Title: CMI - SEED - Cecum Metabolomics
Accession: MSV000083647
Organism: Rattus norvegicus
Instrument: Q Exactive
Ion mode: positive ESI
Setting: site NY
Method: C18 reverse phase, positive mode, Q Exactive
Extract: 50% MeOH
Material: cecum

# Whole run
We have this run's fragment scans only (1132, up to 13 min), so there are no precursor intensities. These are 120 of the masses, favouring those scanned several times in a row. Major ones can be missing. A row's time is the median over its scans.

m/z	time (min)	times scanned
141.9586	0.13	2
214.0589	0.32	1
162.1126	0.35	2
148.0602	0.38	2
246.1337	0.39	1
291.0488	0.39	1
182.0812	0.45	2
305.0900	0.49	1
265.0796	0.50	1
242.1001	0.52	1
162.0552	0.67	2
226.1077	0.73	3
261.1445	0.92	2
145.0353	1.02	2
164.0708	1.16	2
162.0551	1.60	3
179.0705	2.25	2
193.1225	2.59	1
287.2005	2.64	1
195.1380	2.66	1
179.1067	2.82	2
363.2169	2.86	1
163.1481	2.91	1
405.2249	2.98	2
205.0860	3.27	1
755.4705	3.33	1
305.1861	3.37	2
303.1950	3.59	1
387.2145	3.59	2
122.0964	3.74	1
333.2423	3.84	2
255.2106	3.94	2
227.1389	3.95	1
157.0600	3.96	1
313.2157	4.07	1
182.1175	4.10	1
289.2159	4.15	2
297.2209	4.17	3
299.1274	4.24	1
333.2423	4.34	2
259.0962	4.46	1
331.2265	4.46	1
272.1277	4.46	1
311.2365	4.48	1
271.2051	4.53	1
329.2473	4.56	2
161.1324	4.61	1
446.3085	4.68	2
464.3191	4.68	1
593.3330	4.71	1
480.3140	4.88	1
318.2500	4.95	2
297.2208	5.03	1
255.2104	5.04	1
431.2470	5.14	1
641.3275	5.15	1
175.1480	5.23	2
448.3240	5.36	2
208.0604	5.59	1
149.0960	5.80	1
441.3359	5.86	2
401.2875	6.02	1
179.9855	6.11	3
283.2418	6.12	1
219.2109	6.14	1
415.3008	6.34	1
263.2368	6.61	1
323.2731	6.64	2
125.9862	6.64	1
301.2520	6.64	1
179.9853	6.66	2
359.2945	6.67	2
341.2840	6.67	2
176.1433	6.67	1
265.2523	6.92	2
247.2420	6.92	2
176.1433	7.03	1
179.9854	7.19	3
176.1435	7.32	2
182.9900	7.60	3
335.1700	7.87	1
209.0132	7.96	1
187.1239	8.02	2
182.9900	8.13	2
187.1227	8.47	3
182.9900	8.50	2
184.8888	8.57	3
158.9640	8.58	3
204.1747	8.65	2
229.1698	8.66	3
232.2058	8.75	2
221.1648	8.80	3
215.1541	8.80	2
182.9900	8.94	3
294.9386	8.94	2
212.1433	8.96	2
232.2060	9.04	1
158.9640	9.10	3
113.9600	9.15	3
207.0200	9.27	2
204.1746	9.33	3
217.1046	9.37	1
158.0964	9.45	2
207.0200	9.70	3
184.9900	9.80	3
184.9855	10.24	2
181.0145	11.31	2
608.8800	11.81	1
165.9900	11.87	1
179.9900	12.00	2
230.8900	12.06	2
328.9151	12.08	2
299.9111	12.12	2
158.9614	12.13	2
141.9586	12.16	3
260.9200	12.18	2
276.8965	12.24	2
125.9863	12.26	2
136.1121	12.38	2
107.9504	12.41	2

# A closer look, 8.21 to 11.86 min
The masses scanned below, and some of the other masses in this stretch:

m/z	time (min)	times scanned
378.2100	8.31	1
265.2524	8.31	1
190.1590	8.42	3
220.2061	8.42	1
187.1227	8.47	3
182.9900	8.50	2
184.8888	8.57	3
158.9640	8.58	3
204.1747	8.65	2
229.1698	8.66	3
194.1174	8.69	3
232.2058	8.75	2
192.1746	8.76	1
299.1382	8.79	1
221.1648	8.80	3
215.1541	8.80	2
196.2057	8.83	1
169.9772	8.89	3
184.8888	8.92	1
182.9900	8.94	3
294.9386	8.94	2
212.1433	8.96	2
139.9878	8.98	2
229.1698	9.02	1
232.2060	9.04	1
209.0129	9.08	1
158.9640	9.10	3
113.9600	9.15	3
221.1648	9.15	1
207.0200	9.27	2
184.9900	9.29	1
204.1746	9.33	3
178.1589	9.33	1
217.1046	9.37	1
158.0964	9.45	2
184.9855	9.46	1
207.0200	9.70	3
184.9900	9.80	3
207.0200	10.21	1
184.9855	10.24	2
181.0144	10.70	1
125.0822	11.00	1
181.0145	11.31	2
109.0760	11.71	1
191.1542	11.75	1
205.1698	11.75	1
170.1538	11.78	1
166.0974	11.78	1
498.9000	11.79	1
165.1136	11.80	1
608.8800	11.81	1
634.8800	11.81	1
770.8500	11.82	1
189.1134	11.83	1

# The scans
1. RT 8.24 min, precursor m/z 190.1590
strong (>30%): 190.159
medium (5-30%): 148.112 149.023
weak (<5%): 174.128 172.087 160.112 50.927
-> Composition C13H20N+; not identified further.
Chance of each structure for C13H19N [M+H]+: 3,3-dimethyl-6-propan-2-yl-1,2-dihydroindole, CC(C)c1ccc2c(c1)NCC2(C)C: 0.04 | 2-methyl-8-propan-2-yl-1,2,3,4-tetrahydroquinoline, CC1CCc2cccc(C(C)C)c2N1: 0.04 | 3,3-dimethyl-7-propan-2-yl-1,2-dihydroindole, CC(C)c1cccc2c1NCC2(C)C: 0.04 | none of these: 0.88
Annotated peaks: 148.112 = C10H14N+ (loss of C3H6) | 160.112 = C11H14N+ (loss of C2H6) | 174.128 = C12H16N+ (loss of CH4) | 190.159 = precursor

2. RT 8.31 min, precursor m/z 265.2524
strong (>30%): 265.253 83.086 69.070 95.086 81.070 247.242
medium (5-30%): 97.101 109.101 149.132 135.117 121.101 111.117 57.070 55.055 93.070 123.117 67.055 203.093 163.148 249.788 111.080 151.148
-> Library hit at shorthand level: FA 18:1 | C18H34O2 | [M+H-H2O]+. Double-bond position and branching are not determined. Class: fatty acid.
Annotated peaks: 55.055 = C4H7+ | 57.070 = C4H9+ | 67.055 = C5H7+ | 69.070 = C5H9+ | 81.070 = C6H9+ | 83.086 = C6H11+ | 93.070 = C7H9+ | 95.086 = C7H11+ | 97.101 = C7H13+ | 109.101 = C8H13+ | 111.080 = C7H11O+ | 111.117 = C8H15+ | 121.101 = C9H13+ | 123.117 = C9H15+ | 135.117 = C10H15+ | 149.132 = C11H17+ | 151.148 = C11H19+ | 163.148 = C12H19+ | 247.242 = C18H31+ (loss of H2O) | 265.253 = precursor

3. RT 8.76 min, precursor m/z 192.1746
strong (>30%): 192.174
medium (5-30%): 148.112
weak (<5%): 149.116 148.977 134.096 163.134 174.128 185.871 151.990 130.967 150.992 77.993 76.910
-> Composition C13H22N+; not identified further.
Annotated peaks: 134.096 = C9H12N+ (loss of C4H10) | 148.112 = C10H14N+ (loss of C3H8) | 192.174 = precursor

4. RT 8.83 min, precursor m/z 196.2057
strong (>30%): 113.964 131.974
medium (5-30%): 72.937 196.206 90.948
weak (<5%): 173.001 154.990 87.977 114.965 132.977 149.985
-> Reads as inorganic or metal-containing ion.

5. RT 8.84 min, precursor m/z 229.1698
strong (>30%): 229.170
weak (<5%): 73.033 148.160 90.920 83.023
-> Composition C15H21N2+; not identified further. This scan alone may not settle the call.

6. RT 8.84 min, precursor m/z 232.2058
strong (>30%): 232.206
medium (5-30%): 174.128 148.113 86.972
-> Likely formula C16H25N ([M+H]+, ion C16H26N+).
Chance of each structure for C16H25N [M+H]+: N,2-dimethyl-N-(3-methylbut-1-en-2-yl)-5-propan-2-ylaniline, C=C(C(C)C)N(C)c1cc(C(C)C)ccc1C: 0.07 | 3-isocyanotheonellin, [C-]#[N+]C1(C)CCC(C(C)=CC=CC(C)C)CC1: 0.04 | none of these: 0.89
Annotated peaks: 148.113 = C10H14N+ (loss of C6H12) | 174.128 = C12H16N+ (loss of C4H10) | 232.206 = precursor

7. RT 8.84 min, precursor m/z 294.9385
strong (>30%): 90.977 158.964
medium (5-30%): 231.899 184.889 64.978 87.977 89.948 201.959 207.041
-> Reads as salt cluster ion.

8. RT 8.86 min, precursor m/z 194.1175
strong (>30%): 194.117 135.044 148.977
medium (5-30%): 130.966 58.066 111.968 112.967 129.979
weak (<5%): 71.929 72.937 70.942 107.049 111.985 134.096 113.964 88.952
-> Likely formula C11H16NO2 ([M]+, ion C11H16NO2+).

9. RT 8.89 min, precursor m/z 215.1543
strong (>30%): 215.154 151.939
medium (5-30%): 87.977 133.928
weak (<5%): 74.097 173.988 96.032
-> Reads as inorganic or metal-containing ion.

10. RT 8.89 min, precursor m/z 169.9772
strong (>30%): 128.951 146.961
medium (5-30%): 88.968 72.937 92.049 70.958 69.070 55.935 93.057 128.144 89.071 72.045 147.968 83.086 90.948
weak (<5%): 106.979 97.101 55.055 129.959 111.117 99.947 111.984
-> Reads as inorganic or metal-containing ion.

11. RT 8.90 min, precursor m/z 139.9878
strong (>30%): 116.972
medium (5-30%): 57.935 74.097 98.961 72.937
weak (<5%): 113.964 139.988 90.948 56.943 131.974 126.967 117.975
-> Reads as inorganic or metal-containing ion. This scan alone may not settle the call.

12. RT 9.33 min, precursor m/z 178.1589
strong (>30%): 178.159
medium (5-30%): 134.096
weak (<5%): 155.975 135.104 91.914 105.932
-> Likely formula C12H19N ([M+H]+, ion C12H20N+).
Chance of each structure for C12H19N [M+H]+: 4-methyl-2,6-dipropylpyridine, CCCc1cc(C)cc(CCC)n1: 0.06 | N,2,6-trimethyl-N-propylaniline, CCCN(C)c1c(C)cccc1C: 0.04 | 5-ethyl-N-methyl-2-propan-2-ylaniline, CCc1ccc(C(C)C)c(NC)c1: 0.03 | none of these: 0.87
Annotated peaks: 134.096 = C9H12N+ (loss of C3H8) | 135.104 = C9H13N+• | 178.159 = precursor

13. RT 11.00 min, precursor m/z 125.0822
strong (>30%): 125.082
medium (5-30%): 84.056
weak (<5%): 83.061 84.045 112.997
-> Composition C5H9N4+; not identified further. Likely class: Diazines.
Annotated peaks: 83.061 = C4H7N2+ (loss of CH2N2) | 84.056 = C3H6N3+ (loss of C2H3N) | 125.082 = precursor

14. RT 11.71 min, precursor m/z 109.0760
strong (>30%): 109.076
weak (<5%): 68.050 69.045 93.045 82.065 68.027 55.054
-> Composition C6H9N2+; not identified further.
Annotated peaks: 55.054 = C4H7+ (loss of C2H2N2) | 68.050 = C4H6N+ (loss of C2H3N) | 69.045 = C3H5N2+ (loss of C3H4) | 82.065 = C5H8N+ (loss of HCN) | 93.045 = C5H5N2+ (loss of CH4) | 109.076 = precursor

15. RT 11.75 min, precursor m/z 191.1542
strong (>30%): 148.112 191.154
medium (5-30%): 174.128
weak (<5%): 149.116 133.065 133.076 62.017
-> Likely formula C12H18N2 ([M+H]+, ion C12H19N2+).
Annotated peaks: 148.112 = C10H14N+ (loss of C2H5N) | 174.128 = C12H16N+ (loss of NH3) | 191.154 = precursor

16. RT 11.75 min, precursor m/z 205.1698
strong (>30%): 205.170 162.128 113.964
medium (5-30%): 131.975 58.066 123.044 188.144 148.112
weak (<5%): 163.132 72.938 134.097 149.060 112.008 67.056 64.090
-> Likely formula C13H20N2 ([M+H]+, ion C13H21N2+).
Chance of each structure for C13H20N2 [M+H]+: 1-(3,5-dimethylphenyl)-1,4-diazepane, Cc1cc(C)cc(N2CCCNCC2)c1: 0.09 | 1-(2,6-dimethylphenyl)-1,4-diazepane, Cc1cccc(C)c1N1CCCNCC1: 0.05 | 1-(3,4-dimethylphenyl)-1,4-diazepane, Cc1ccc(N2CCCNCC2)cc1C: 0.05 | none of these: 0.81
Annotated peaks: 58.066 = C3H8N+ | 148.112 = C10H14N+ (loss of C3H7N) | 162.128 = C11H16N+ (loss of C2H5N) | 188.144 = C13H18N+ (loss of NH3) | 205.170 = precursor

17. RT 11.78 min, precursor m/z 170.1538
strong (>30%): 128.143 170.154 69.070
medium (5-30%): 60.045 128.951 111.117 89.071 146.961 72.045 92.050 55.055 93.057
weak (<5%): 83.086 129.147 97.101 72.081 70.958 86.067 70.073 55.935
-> Composition C10H20NO+; not identified further.
Annotated peaks: 55.055 = C4H7+ | 60.045 = C2H6NO+ | 69.070 = C5H9+ | 72.045 = C3H6NO+ (loss of C7H14) | 111.117 = C8H15+ (loss of C2H5NO) | 128.143 = C8H18N+ (loss of C2H2O) | 170.154 = precursor

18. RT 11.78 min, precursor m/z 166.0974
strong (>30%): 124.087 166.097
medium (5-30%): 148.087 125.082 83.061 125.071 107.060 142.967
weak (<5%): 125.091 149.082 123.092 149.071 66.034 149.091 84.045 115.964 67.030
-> Likely formula C8H11N3O ([M+H]+, ion C8H12N3O+).
Chance of each structure for C8H11N3O [M+H]+: N-(2,5-dimethylpyrimidin-4-yl)acetamide, CC(=O)Nc1nc(C)ncc1C (in silico): 0.09 | CC(=O)Nc1cnc(C)nc1C (in silico): 0.04 | CC(=O)Nc1nc(C)cnc1C (in silico): 0.04 | none of these: 0.83
Annotated peaks: 83.061 = C4H7N2+ (loss of C4H5NO) | 107.060 = C6H7N2+ (loss of C2H5NO) | 124.087 = C6H10N3+ (loss of C2H2O) | 125.071 = C6H9N2O+ (loss of C2H3N) | 148.087 = C8H10N3+ (loss of H2O) | 166.097 = precursor

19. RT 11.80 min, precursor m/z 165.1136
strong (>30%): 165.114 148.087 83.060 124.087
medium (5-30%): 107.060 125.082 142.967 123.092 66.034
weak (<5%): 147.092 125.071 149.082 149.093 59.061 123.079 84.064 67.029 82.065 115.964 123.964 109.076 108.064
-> Composition C8H13N4+; not identified further.
Annotated peaks: 66.034 = C4H4N+ (loss of C4H9N3) | 83.060 = C4H7N2+ (loss of C4H6N2) | 107.060 = C6H7N2+ (loss of C2H6N2) | 123.092 = C7H11N2+ (loss of CH2N2) | 124.087 = C6H10N3+ (loss of C2H3N) | 125.082 = C5H9N4+ (loss of C3H4) | 148.087 = C8H10N3+ (loss of NH3) | 149.082 = C7H9N4+ (loss of CH4) | 165.114 = precursor

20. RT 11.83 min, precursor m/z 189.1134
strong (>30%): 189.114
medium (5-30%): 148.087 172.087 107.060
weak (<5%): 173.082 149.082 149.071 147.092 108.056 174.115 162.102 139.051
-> Composition C10H13N4+; not identified further.
Annotated peaks: 107.060 = C6H7N2+ (loss of C4H6N2) | 108.056 = C5H6N3+ (loss of C5H7N) | 147.092 = C9H11N2+ (loss of CH2N2) | 148.087 = C8H10N3+ (loss of C2H3N) | 149.082 = C7H9N4+ (loss of C3H4) | 162.102 = C9H12N3+ (loss of HCN) | 172.087 = C10H10N3+ (loss of NH3) | 173.082 = C9H9N4+ (loss of CH4) | 189.114 = precursor

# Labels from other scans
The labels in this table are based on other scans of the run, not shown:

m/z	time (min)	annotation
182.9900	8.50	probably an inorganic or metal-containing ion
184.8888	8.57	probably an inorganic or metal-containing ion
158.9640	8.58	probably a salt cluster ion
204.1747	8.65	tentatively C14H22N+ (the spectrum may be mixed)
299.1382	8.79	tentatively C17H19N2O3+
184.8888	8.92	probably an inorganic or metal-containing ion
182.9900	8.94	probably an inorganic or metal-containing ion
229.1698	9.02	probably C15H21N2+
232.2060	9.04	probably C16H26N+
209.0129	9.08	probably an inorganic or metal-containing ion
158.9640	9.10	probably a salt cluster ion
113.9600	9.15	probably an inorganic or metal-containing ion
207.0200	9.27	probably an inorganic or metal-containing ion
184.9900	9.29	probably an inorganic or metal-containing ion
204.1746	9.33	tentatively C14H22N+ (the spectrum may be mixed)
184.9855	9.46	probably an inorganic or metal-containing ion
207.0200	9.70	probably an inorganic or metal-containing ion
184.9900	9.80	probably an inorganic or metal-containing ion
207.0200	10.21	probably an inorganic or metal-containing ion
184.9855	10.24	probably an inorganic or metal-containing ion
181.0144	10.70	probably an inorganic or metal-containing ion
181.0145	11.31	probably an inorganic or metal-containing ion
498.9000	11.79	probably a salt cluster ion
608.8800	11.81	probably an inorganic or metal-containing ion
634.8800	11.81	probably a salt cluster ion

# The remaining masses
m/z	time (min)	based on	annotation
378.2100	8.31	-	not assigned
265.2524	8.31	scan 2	putatively FA 18:1, C18H34O2 [M+H-H2O]+
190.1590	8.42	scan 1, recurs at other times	C13H20N+ (perhaps background, or a peak's tail)
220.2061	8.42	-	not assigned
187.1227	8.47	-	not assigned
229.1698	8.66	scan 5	probably C15H21N2+
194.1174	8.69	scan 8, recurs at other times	probably C11H16NO2 [M]+ (perhaps background, or a peak's tail)
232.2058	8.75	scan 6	probably C16H25N [M+H]+
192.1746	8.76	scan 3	C13H22N+
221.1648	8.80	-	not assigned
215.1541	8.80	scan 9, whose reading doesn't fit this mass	not assigned
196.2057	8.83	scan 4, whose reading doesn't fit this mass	not assigned
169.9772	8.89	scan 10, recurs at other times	probably an inorganic or metal-containing ion (perhaps background, or a peak's tail)
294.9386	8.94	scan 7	probably a salt cluster ion
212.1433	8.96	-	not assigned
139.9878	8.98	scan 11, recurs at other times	probably an inorganic or metal-containing ion (perhaps background, or a peak's tail)
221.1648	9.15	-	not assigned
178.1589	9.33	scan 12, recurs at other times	probably C12H19N [M+H]+ (perhaps background, or a peak's tail)
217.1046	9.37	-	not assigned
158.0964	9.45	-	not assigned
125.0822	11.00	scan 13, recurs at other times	C5H9N4+ (perhaps background, or a peak's tail)
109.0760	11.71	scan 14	C6H9N2+
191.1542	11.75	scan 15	probably C12H18N2 [M+H]+
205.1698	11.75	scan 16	probably C13H20N2 [M+H]+
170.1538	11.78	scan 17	C10H20NO+
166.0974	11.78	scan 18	probably C8H11N3O [M+H]+
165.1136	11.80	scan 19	C8H13N4+
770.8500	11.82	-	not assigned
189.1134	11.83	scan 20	C10H13N4+